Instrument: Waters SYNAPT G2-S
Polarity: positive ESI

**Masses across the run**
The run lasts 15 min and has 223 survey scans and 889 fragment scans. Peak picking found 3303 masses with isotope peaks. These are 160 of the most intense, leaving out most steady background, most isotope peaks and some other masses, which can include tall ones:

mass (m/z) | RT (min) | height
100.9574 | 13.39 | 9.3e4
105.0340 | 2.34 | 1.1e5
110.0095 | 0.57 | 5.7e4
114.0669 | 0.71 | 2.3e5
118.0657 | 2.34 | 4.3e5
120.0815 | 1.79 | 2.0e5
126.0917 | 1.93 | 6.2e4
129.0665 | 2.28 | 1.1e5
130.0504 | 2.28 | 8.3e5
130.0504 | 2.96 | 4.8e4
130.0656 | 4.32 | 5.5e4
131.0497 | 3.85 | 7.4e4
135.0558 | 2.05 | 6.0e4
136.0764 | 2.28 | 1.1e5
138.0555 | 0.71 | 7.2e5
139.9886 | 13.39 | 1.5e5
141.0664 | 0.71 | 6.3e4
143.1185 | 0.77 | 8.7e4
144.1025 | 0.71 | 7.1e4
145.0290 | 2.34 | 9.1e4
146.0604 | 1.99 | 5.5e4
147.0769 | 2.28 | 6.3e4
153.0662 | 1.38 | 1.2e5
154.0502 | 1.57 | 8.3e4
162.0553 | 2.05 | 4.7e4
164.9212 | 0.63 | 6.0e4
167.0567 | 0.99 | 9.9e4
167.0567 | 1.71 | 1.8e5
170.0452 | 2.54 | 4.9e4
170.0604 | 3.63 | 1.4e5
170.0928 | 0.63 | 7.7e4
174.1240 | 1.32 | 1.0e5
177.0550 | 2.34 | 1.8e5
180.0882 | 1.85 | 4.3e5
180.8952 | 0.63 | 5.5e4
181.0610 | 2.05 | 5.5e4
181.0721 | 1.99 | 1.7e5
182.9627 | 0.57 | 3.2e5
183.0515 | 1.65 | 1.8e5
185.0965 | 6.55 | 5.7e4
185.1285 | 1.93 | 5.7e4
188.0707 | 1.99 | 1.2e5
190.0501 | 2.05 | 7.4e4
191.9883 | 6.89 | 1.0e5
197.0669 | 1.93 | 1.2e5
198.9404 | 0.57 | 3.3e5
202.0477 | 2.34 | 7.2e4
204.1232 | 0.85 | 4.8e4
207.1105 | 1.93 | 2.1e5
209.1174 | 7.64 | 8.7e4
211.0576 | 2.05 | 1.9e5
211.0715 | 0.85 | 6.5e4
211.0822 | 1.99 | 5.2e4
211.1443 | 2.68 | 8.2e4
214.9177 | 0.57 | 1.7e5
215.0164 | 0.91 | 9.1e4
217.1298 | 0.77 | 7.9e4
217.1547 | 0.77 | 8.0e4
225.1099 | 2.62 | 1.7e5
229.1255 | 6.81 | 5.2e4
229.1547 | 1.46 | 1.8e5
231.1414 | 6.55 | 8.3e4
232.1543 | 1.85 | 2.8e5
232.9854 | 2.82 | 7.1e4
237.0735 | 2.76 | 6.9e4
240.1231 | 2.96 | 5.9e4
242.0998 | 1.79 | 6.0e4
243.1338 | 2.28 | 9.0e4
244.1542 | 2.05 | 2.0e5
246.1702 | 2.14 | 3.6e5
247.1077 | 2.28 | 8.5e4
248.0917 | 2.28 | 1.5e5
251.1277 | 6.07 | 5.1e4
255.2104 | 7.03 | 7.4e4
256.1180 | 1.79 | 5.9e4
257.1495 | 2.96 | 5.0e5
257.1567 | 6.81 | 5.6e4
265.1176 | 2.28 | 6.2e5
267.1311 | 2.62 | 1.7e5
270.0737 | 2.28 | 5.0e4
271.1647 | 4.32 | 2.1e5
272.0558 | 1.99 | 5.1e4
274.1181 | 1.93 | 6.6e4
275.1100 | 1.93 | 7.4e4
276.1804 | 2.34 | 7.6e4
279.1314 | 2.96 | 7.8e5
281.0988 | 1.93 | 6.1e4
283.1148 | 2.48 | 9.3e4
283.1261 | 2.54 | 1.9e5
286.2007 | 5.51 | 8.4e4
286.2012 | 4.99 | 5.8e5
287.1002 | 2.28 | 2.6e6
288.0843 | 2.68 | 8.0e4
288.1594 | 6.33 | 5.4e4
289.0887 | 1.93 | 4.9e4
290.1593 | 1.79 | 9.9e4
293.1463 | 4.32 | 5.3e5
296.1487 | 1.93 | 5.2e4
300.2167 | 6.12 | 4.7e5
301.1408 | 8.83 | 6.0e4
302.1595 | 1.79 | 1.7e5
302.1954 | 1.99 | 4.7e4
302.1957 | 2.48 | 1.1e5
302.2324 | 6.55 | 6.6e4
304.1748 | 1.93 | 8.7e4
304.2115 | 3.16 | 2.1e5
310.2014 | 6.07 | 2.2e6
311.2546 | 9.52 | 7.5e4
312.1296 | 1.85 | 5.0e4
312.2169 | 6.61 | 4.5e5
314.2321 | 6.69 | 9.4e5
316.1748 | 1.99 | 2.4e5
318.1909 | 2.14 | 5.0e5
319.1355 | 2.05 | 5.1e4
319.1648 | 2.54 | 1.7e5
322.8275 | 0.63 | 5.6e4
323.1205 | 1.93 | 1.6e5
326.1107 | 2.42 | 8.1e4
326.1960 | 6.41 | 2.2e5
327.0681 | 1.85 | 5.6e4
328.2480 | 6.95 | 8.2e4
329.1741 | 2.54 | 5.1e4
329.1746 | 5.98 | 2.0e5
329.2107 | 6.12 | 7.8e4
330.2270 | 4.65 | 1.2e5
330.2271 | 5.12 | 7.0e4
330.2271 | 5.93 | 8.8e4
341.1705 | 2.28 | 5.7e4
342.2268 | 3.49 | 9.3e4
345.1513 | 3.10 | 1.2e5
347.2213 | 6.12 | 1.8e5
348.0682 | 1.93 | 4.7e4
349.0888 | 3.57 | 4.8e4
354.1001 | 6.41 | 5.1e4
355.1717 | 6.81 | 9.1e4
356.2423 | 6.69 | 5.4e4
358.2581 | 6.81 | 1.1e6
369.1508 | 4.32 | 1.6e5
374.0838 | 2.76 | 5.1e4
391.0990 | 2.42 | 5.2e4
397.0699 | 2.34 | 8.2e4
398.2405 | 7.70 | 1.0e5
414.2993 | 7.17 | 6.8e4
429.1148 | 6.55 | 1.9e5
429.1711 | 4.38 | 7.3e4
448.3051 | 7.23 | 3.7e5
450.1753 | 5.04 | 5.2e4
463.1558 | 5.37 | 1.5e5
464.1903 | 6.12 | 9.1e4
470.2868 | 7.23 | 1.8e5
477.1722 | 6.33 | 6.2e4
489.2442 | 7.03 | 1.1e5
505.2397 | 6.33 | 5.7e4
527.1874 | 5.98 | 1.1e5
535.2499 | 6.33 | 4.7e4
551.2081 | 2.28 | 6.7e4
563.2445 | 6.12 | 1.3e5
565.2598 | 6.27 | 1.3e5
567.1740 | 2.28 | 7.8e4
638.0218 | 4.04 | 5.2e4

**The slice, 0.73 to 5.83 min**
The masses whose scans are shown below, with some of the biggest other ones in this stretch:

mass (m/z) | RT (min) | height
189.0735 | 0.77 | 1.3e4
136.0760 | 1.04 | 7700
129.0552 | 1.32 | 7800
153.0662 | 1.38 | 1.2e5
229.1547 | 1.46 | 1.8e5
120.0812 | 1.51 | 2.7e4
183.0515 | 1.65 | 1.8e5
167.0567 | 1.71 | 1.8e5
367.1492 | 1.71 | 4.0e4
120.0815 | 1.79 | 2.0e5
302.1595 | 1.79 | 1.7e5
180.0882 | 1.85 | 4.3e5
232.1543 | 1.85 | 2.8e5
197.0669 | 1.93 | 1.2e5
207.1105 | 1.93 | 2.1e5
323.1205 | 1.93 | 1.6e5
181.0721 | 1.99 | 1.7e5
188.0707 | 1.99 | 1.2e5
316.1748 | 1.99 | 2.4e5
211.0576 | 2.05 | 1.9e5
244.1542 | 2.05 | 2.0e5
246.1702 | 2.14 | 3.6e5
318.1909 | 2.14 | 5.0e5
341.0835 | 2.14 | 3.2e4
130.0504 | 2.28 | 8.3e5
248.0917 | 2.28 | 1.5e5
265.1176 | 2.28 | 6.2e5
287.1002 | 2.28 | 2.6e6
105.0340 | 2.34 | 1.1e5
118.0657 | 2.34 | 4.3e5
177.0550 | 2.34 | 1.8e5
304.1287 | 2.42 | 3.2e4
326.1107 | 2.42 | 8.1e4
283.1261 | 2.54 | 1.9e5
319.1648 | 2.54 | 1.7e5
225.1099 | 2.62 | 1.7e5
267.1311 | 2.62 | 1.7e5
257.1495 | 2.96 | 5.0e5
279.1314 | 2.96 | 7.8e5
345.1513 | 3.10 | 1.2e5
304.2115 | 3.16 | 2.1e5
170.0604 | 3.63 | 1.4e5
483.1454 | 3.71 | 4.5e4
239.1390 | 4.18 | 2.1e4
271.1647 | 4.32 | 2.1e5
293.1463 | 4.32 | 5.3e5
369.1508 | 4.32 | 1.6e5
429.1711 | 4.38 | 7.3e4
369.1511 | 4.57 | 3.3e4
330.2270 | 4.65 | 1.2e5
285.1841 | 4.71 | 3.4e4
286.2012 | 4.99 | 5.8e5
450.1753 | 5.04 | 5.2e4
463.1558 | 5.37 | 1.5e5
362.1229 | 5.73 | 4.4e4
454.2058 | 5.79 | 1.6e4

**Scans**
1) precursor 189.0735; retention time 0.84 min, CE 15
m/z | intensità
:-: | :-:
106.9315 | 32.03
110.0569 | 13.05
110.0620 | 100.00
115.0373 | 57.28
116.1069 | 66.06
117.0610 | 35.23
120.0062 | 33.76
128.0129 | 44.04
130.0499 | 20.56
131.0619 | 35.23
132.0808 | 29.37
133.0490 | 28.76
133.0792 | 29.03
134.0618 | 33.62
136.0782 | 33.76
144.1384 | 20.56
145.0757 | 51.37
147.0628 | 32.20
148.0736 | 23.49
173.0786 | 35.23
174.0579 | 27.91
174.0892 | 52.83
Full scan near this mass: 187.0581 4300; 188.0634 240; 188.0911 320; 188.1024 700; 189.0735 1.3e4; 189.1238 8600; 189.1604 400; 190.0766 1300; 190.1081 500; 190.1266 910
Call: Neutral losses: C2H2O to 147.0628. Small ions: 130.0499 C5H8NO3+. No formula scored well. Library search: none.

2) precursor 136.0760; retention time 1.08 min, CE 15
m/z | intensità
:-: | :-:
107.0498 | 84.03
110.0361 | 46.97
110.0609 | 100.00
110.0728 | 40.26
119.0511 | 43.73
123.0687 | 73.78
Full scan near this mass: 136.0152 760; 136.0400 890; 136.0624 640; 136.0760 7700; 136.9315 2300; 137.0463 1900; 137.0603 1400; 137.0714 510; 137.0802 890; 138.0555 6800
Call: The ion is C8H10NO+. May be an in-source fragment. (p = 0.93).
Peaks: m/z 110.0609 C6H8NO+ loss of C2H2 | m/z 107.0498 C7H7O+ loss of CH3N

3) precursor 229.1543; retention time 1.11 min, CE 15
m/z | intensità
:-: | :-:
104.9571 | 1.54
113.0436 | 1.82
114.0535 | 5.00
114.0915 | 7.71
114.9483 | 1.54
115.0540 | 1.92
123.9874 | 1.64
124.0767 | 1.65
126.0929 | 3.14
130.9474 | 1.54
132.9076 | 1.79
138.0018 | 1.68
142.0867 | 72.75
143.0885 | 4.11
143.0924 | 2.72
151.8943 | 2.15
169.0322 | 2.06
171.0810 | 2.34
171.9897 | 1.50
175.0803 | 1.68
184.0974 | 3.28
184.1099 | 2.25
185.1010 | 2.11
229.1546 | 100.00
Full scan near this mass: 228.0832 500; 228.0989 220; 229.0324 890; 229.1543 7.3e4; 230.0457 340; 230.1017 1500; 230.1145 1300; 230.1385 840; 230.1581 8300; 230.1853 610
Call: Tentative composition C11H21N2O3+. (p = 0.65).
Peaks: m/z 229.1546 C11H21N2O3+ (precursor) | m/z 184.0974 C9H14NO3+ loss of C2H7N | m/z 142.0867 C7H12NO2+ loss of C4H9NO | m/z 114.0915 C6H12NO+ loss of C5H9NO2

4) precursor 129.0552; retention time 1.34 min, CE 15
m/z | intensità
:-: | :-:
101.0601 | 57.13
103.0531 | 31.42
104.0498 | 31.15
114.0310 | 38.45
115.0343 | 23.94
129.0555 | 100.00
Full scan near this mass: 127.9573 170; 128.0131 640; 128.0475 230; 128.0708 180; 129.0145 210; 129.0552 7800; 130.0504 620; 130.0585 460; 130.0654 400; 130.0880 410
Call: Tentative composition C6H9O3+. (p = 0.68).
Peaks: m/z 129.0555 C6H9O3+ (precursor) | m/z 101.0601 C5H9O2+ loss of CO

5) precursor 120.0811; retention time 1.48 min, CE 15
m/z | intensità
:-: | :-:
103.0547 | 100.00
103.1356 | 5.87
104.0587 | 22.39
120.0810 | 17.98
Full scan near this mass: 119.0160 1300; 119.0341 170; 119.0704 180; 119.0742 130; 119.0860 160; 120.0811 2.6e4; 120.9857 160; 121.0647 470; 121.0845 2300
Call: The ion is C8H10N+. (p = 0.94).
Peaks: m/z 120.0810 C8H10N+ (precursor) | m/z 103.0547 C8H7+ loss of NH3

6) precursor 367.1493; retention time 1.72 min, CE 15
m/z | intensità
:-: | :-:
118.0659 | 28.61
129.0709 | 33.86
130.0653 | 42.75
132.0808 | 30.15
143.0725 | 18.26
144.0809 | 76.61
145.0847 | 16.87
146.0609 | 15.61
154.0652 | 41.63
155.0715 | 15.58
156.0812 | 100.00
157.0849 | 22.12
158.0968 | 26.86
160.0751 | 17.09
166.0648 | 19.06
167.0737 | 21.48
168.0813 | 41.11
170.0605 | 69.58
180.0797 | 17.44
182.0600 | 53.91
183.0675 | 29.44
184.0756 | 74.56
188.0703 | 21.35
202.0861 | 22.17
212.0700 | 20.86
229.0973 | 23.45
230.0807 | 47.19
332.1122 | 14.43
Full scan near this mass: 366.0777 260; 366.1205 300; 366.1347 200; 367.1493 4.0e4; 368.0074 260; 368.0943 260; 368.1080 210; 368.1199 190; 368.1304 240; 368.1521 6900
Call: Level 3: C17H22N2O7 | [M+H]+ | 1-beta-D-Glucopyranosyl-L-tryptophan or isomer | NC(Cc1cn(C2OC(CO)C(O)C(O)C2O)c2ccccc12)C(=O)O.
Peaks: m/z 332.1122 C17H18NO6+ loss of H2O + NH3 | m/z 230.0807 C13H12NO3+ loss of C4H11NO4 | m/z 229.0973 C13H13N2O2+ loss of C4H10O5 | m/z 202.0861 C12H12NO2+ loss of C5H11NO5 | m/z 188.0703 C11H10NO2+ loss of C6H13NO5 | m/z 184.0756 C12H10NO+ loss of C5H13NO6 | m/z 182.0600 C12H8NO+ | m/z 180.0797 C13H10N+ | m/z 170.0605 C11H8NO+ loss of C6H15NO6 | m/z 168.0813 C12H10N+ loss of C5H13NO7 | m/z 166.0648 C12H8N+ | m/z 160.0751 C10H10NO+ | m/z 158.0968 C11H12N+ | m/z 156.0812 C11H10N+ | m/z 146.0609 C9H8NO+ | m/z 144.0809 C10H10N+ | m/z 132.0808 C9H10N+ | m/z 130.0653 C9H8N+ | m/z 129.0709 C10H9+ | m/z 118.0659 C8H8N+

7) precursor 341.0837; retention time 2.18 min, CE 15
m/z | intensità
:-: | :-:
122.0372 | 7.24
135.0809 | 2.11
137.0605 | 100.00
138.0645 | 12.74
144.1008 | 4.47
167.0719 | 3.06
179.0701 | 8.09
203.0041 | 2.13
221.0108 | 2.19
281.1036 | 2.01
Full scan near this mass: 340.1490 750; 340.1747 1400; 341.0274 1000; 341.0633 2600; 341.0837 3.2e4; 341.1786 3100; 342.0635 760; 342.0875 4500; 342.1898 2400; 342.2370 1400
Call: Ranked ion formulas (unconfirmed): C11H21N2O6S2+, score 0.09. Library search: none.

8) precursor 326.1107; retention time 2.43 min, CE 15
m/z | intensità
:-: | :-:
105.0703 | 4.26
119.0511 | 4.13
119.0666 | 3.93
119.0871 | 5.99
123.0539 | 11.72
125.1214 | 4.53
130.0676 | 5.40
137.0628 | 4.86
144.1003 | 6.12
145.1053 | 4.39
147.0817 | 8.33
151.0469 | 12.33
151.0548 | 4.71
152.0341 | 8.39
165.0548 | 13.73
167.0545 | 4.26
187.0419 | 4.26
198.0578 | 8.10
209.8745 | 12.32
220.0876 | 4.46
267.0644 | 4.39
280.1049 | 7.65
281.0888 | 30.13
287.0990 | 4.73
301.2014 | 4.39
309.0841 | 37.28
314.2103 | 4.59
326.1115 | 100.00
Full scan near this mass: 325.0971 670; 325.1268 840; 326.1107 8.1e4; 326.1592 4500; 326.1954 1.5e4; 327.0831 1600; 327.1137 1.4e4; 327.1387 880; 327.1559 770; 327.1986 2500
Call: [M+Na]+ of C15H17N3O4, probably indol-3-ylacetylglutamine, NC(=O)CCC(NC(=O)Cc1c[nH]c2ccccc12)C(=O)O. (p = 0.70). Class: Carboxylic acids and derivatives. This scan alone may not settle the call.
Chance of each structure for C15H17N3O4 [M+Na]+: indol-3-ylacetylglutamine, NC(=O)CCC(NC(=O)Cc1c[nH]c2ccccc12)C(=O)O 70% | NC(=O)CCC(NC(=O)Cc1cc2ccccc2[nH]1)C(=O)O 3% | something else 27%
Peaks: m/z 326.1115 C15H17N3NaO4+ (precursor) | m/z 309.0841 C15H14N2NaO4+ loss of NH3 | m/z 287.0990 C13H16N2NaO4+ loss of C2HN | m/z 281.0888 C14H14N2NaO3+ loss of CH3NO | m/z 280.1049 C14H15N3NaO2+ loss of CH2O2 | m/z 267.0644 C14H12NaO4+ loss of CH5N3 | m/z 220.0876 C14H10N3+ | m/z 165.0548 C9H9O3+ loss of C6H8N3NaO | m/z 152.0341 C7H6NO3+ loss of C8H11N2NaO | m/z 151.0548 C12H7+ loss of C3H10N3NaO4 | m/z 151.0469 C5H8N2NaO2+ loss of C10H9NO2 | m/z 147.0817 C10H11O+ loss of C5H6N3NaO3 | m/z 123.0539 C4H8N2NaO+ | m/z 105.0703 C8H9+

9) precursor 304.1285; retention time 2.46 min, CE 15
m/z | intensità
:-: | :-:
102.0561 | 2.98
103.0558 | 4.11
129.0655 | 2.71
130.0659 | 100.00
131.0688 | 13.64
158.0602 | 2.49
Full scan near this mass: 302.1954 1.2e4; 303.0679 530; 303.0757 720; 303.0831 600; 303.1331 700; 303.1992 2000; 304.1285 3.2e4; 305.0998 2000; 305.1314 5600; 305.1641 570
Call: Comes out with scan 8, and together they fit one molecule, C15H17N3O4, as [M+Na]+ there and [M+H]+ here. So this ion is probably C15H18N3O4+.
Chance of each structure for C15H17N3O4 [M+H]+: indol-3-ylacetylglutamine, NC(=O)CCC(NC(=O)Cc1c[nH]c2ccccc12)C(=O)O 21% | NC(=O)C(CCC(=O)O)NC(=O)Cc1c[nH]c2ccccc12 (in silico) 3% | something else 76%
Peaks: m/z 130.0659 C9H8N+ loss of C6H10N2O4

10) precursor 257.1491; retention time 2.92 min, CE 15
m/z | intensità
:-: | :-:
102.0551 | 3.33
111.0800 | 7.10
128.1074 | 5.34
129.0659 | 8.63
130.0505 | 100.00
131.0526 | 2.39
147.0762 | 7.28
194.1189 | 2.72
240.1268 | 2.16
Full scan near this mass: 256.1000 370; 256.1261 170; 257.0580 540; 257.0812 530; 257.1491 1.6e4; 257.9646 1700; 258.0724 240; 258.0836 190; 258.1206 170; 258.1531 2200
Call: Ion C12H21N2O4+, likely [M+H]+ of C12H20N2O4; structure open. (p = 0.93).
Chance of each structure for C12H20N2O4 [M+H]+: C=CCCCCC(=O)NC(CCC(N)=O)C(=O)O (in silico) 8% | N(2)-[(2E)-3-methylhex-2-enoyl]-glutamine, CCCC(C)=CC(=O)NC(CCC(N)=O)C(=O)O 3% | something else 89%
Peaks: m/z 147.0762 C5H11N2O3+ loss of C7H10O | m/z 130.0505 C5H8NO3+ loss of C7H13NO | m/z 129.0659 C5H9N2O2+ loss of C7H12O2 | m/z 128.1074 C7H14NO+ loss of C5H7NO3 | m/z 111.0800 C7H11O+ loss of C5H10N2O3

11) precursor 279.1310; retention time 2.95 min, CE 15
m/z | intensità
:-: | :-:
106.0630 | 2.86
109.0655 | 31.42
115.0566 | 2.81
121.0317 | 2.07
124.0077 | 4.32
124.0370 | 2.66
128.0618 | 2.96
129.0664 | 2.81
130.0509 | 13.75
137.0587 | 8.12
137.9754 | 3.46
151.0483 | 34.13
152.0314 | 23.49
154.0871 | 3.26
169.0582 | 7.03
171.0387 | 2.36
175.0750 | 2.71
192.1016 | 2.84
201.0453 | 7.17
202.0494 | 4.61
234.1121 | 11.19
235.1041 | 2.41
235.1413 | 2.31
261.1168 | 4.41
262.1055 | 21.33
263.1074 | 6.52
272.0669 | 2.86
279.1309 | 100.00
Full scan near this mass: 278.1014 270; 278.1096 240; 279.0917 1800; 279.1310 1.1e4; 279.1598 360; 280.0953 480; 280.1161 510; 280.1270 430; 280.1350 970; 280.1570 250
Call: Comes out with scan 10, and together they fit one molecule, C12H20N2O4, as [M+H]+ there and [M+Na]+ here. That would make the ion C12H20N2NaO4+.
Chance of each structure for C12H20N2O4 [M+Na]+: C=CCCCCC(=O)NC(CCC(N)=O)C(=O)O (in silico) 13% | N(2)-[(2E)-3-methylhex-2-enoyl]-glutamine, CCCC(C)=CC(=O)NC(CCC(N)=O)C(=O)O 5% | something else 82%
Peaks: m/z 279.1309 C12H20N2NaO4+ (precursor) | m/z 262.1055 C12H17NNaO4+ loss of NH3 | m/z 235.1413 C11H20N2NaO2+ loss of CO2 | m/z 235.1041 C10H16N2NaO3+ loss of C2H4O | m/z 234.1121 C11H17NNaO3+ loss of CH3NO | m/z 192.1016 C11H14NO2+ | m/z 175.0750 C11H11O2+ | m/z 171.0387 C4H8N2NaO4+ loss of C8H12 | m/z 169.0582 C5H10N2NaO3+ loss of C7H10O | m/z 154.0871 C8H12NO2+ loss of C4H8NNaO2 | m/z 152.0314 C5H7NNaO3+ loss of C7H13NO | m/z 151.0483 C5H8N2NaO2+ loss of C7H12O2 | m/z 130.0509 C5H8NO3+ loss of C7H12NNaO | m/z 124.0370 C4H7NNaO2+ loss of C8H13NO2 | m/z 109.0655 C7H9O+ loss of C5H11N2NaO3 | m/z 106.0630 C5H9NNa+ loss of C7H11NO4

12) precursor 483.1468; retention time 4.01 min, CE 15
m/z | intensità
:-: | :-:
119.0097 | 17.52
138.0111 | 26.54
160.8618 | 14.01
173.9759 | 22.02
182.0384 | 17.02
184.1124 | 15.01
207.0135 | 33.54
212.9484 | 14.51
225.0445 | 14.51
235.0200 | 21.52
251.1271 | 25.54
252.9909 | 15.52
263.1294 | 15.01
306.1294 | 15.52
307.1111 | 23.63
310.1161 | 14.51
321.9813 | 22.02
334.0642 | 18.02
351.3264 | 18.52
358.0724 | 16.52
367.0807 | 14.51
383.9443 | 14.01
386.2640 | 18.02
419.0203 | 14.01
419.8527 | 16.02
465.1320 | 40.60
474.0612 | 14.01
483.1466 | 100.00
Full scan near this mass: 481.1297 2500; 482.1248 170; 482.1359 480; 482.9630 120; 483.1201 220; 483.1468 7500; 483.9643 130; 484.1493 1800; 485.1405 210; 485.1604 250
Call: Tentative composition C20H28NaO12+. This scan alone may not settle the call.

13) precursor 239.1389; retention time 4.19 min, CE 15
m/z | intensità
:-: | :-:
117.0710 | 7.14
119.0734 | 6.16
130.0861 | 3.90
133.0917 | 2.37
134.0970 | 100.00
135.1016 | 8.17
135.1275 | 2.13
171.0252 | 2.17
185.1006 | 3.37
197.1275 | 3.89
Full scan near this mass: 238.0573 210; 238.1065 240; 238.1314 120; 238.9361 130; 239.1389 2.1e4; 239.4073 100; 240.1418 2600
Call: Ion C12H19N2O3+, likely [M+H]+ of C12H18N2O3; structure open. (p = 0.93).
Chance of each structure for C12H18N2O3 [M+H]+: CC(=O)NC(CCCCn1cccc1)C(=O)O (in silico) 21% | something else 79%
Peaks: m/z 134.0970 C9H12N+ loss of C3H7NO3 | m/z 117.0710 C9H9+ loss of C3H10N2O3

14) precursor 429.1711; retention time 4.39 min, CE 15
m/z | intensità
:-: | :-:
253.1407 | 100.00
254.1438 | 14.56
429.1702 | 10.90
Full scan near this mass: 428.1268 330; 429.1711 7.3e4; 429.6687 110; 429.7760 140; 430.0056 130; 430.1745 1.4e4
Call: The ion is C18H30NaO10+. (p = 0.98).
Peaks: m/z 429.1702 C18H30NaO10+ (precursor) | m/z 253.1407 C12H22NaO4+ loss of C6H8O6

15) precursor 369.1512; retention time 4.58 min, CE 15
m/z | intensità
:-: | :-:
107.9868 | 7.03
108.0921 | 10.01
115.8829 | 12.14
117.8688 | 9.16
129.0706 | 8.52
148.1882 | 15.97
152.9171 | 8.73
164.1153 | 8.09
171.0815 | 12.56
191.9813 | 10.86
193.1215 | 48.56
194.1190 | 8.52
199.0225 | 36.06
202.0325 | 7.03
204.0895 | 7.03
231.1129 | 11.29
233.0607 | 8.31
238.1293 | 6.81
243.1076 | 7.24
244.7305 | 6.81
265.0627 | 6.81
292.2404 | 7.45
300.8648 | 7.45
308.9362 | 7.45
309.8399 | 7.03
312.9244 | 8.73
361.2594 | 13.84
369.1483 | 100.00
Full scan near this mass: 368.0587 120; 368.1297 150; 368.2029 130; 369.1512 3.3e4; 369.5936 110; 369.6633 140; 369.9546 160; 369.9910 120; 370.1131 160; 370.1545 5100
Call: Tentative composition C16H26NaO8+.

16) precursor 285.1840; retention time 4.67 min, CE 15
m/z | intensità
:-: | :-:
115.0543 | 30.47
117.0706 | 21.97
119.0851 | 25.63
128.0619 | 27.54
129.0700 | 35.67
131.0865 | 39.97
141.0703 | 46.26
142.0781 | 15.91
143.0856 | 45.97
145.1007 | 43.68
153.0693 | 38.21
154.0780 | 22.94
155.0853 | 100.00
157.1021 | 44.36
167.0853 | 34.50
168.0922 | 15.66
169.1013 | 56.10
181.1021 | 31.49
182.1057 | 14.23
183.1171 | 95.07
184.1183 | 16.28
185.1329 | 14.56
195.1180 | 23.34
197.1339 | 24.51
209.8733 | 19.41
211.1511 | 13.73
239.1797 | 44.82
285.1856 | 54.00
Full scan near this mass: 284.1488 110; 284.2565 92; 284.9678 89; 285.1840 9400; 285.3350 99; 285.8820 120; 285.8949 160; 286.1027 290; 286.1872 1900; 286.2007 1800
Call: The ion is C19H25O2+. (p = 1.00).
Peaks: m/z 285.1856 C19H25O2+ (precursor) | m/z 239.1797 C18H23+ loss of CH2O2 | m/z 197.1339 C15H17+ loss of C4H8O2 | m/z 195.1180 C15H15+ loss of C4H10O2 | m/z 185.1329 C14H17+ loss of C5H8O2 | m/z 183.1171 C14H15+ loss of C5H10O2 | m/z 181.1021 C14H13+ loss of C5H12O2 | m/z 169.1013 C13H13+ loss of C6H12O2 | m/z 167.0853 C13H11+ loss of C6H14O2 | m/z 157.1021 C12H13+ loss of C7H12O2 | m/z 155.0853 C12H11+ loss of C7H14O2 | m/z 153.0693 C12H9+ loss of C7H16O2 | m/z 145.1007 C11H13+ loss of C8H12O2 | m/z 143.0856 C11H11+ loss of C8H14O2 | m/z 141.0703 C11H9+ loss of C8H16O2 | m/z 131.0865 C10H11+ loss of C9H14O2 | m/z 129.0700 C10H9+ loss of C9H16O2 | m/z 119.0851 C9H11+ loss of C10H14O2 | m/z 117.0706 C9H9+ loss of C10H16O2 | m/z 115.0543 C9H7+ loss of C10H18O2

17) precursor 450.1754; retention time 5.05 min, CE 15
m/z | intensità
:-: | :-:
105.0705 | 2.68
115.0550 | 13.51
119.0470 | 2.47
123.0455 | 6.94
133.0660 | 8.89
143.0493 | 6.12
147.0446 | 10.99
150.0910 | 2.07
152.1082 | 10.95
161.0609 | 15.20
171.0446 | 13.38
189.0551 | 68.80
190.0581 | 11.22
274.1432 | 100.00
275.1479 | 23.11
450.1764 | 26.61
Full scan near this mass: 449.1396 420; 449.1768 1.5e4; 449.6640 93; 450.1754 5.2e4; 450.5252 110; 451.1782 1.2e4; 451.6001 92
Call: Ion C22H28NO9+, likely [M+H]+ of C22H27NO9; structure open. (p = 0.99).
Chance of each structure for C22H27NO9 [M+H]+: O=C(O)C1OC(Oc2cc(C=CC=CC(=O)N3CCCCC3)ccc2O)C(O)C(O)C1O 17% | O=C(O)C1OC(Oc2ccc(C=CC=CC(=O)N3CCCCC3)cc2O)C(O)C(O)C1O (in silico) 6% | something else 77%
Peaks: m/z 450.1764 C22H28NO9+ (precursor) | m/z 274.1432 C16H20NO3+ loss of C6H8O6 | m/z 189.0551 C11H9O3+ | m/z 171.0446 C11H7O2+ | m/z 161.0609 C10H9O2+ | m/z 152.1082 C9H14NO+ | m/z 147.0446 C9H7O2+ | m/z 143.0493 C10H7O+ | m/z 133.0660 C9H9O+ | m/z 123.0455 C7H7O2+ | m/z 115.0550 C9H7+

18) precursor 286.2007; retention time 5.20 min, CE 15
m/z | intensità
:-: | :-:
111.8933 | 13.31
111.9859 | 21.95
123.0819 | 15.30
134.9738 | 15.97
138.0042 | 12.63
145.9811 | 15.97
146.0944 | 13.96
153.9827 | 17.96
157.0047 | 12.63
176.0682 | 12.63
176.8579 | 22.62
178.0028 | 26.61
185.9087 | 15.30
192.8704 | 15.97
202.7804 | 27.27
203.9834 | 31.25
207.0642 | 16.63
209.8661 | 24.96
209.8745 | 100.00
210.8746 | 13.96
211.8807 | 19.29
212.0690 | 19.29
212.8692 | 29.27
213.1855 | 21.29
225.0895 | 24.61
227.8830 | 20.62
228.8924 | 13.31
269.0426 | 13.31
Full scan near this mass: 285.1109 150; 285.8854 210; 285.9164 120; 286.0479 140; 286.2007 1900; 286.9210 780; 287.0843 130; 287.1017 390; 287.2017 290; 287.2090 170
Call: The ion is C15H28NO4+. This scan alone may not settle the call. Much of the strong signal is not assigned to this ion.

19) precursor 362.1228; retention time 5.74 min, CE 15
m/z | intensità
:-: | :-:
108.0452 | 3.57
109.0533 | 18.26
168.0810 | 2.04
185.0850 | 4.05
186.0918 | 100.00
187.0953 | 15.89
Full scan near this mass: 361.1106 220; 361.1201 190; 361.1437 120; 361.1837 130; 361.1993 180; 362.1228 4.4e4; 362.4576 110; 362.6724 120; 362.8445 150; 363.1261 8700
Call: Ion C18H20NO7+, likely [M+H]+ of C18H19NO7; structure open. (p = 0.98).
Chance of each structure for C18H19NO7 [M+H]+: O=C(O)C1OC(Oc2ccc(Nc3ccccc3)cc2)C(O)C(O)C1O (in silico) 19% | something else 81%
Peaks: m/z 186.0918 C12H12NO+ loss of C6H8O6

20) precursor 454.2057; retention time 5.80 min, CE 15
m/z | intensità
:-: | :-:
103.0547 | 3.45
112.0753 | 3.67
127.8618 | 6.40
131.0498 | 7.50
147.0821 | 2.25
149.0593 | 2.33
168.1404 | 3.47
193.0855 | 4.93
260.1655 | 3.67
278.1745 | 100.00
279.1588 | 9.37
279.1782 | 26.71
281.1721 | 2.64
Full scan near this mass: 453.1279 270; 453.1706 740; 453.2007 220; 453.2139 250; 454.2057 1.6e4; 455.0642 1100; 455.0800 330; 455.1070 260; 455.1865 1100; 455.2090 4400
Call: Ion C22H32NO9+, likely [M+H]+ of C22H31NO9; structure open. (p = 0.94).
Chance of each structure for C22H31NO9 [M+H]+: O=C(O)C1OC(Oc2cc(CCCCC(=O)N3CCCCC3)ccc2O)C(O)C(O)C1O (in silico) 8% | O=C(O)C1OC(Oc2ccc(CCCCC(=O)N3CCCCC3)cc2O)C(O)C(O)C1O (in silico) 8% | something else 84%
Peaks: m/z 279.1588 C16H23O4+ loss of C6H9NO5 | m/z 278.1745 C16H24NO3+ loss of C6H8O6 | m/z 193.0855 C11H13O3+ | m/z 131.0498 C9H7O+

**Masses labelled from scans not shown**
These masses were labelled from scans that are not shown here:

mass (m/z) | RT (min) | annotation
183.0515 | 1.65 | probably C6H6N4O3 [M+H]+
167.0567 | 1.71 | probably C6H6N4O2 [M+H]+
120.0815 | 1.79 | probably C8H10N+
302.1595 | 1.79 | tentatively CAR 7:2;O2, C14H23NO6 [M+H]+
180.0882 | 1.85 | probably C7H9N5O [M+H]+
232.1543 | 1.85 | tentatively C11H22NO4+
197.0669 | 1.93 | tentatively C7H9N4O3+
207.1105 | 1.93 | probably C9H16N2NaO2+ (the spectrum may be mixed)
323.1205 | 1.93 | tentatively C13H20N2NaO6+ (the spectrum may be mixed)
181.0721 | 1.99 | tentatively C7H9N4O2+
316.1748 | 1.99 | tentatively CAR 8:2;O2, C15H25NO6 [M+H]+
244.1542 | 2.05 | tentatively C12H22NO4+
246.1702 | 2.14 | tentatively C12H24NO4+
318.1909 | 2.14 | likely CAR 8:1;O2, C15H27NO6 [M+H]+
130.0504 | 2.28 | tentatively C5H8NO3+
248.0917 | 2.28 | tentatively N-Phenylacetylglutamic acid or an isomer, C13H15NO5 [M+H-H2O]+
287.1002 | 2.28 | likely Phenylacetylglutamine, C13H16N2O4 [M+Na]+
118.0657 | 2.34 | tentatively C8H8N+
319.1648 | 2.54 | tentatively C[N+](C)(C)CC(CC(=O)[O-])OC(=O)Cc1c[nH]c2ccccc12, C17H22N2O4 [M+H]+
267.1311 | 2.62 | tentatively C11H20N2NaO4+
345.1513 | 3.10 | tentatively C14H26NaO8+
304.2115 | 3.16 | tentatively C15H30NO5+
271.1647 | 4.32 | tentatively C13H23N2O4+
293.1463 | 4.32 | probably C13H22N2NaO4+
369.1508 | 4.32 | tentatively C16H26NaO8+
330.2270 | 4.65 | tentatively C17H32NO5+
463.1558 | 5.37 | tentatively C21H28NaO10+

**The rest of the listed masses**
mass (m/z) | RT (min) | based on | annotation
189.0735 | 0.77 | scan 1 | unknown
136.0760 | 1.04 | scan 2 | probably C8H10NO+
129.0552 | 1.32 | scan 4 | tentatively C6H9O3+
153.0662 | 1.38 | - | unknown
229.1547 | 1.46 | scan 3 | tentatively C11H21N2O3+
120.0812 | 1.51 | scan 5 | C8H10N+
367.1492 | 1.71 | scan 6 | tentatively 1-beta-D-Glucopyranosyl-L-tryptophan or an isomer, C17H22N2O7 [M+H]+
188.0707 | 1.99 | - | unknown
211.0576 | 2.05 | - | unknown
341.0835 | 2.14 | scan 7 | unknown
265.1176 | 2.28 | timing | probably [M+H]+ of the molecule that gives 287.1002 (likely Phenylacetylglutamine)
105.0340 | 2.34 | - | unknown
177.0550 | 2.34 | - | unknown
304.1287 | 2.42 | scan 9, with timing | probably [M+H]+ of the molecule that gives 326.1107 (likely indol-3-ylacetylglutamine)
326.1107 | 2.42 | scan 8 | likely indol-3-ylacetylglutamine, C15H17N3O4 [M+Na]+
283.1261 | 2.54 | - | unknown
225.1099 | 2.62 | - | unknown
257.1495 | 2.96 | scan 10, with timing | probably [M+H]+ of the molecule that gives 279.1314 (C12H20N2O4)
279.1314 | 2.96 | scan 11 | probably C12H20N2O4 [M+Na]+
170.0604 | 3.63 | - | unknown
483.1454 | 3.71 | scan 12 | tentatively C20H28NaO12+
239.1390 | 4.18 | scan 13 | probably C12H18N2O3 [M+H]+
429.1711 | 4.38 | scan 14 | C18H30NaO10+
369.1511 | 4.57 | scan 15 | tentatively C16H26NaO8+
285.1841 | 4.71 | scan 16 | C19H25O2+
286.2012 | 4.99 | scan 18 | probably C15H28NO4+ (the spectrum may be mixed)
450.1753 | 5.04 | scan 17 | probably C22H27NO9 [M+H]+
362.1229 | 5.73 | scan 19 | probably C18H19NO7 [M+H]+
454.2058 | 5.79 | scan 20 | probably C22H31NO9 [M+H]+

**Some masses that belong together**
- At 2.28 min, 2 masses probably come from one molecule, likely Phenylacetylglutamine (C13H16N2O4): 287.1002 [M+Na]+ and 265.1176 [M+H]+.
- At 2.42 min, 2 masses probably come from one molecule, likely indol-3-ylacetylglutamine (C15H17N3O4): 326.1107 [M+Na]+ and 304.1287 [M+H]+.
- At 2.96 min, 2 masses probably come from one molecule, C12H20N2O4: 279.1314 [M+Na]+ and 257.1495 [M+H]+.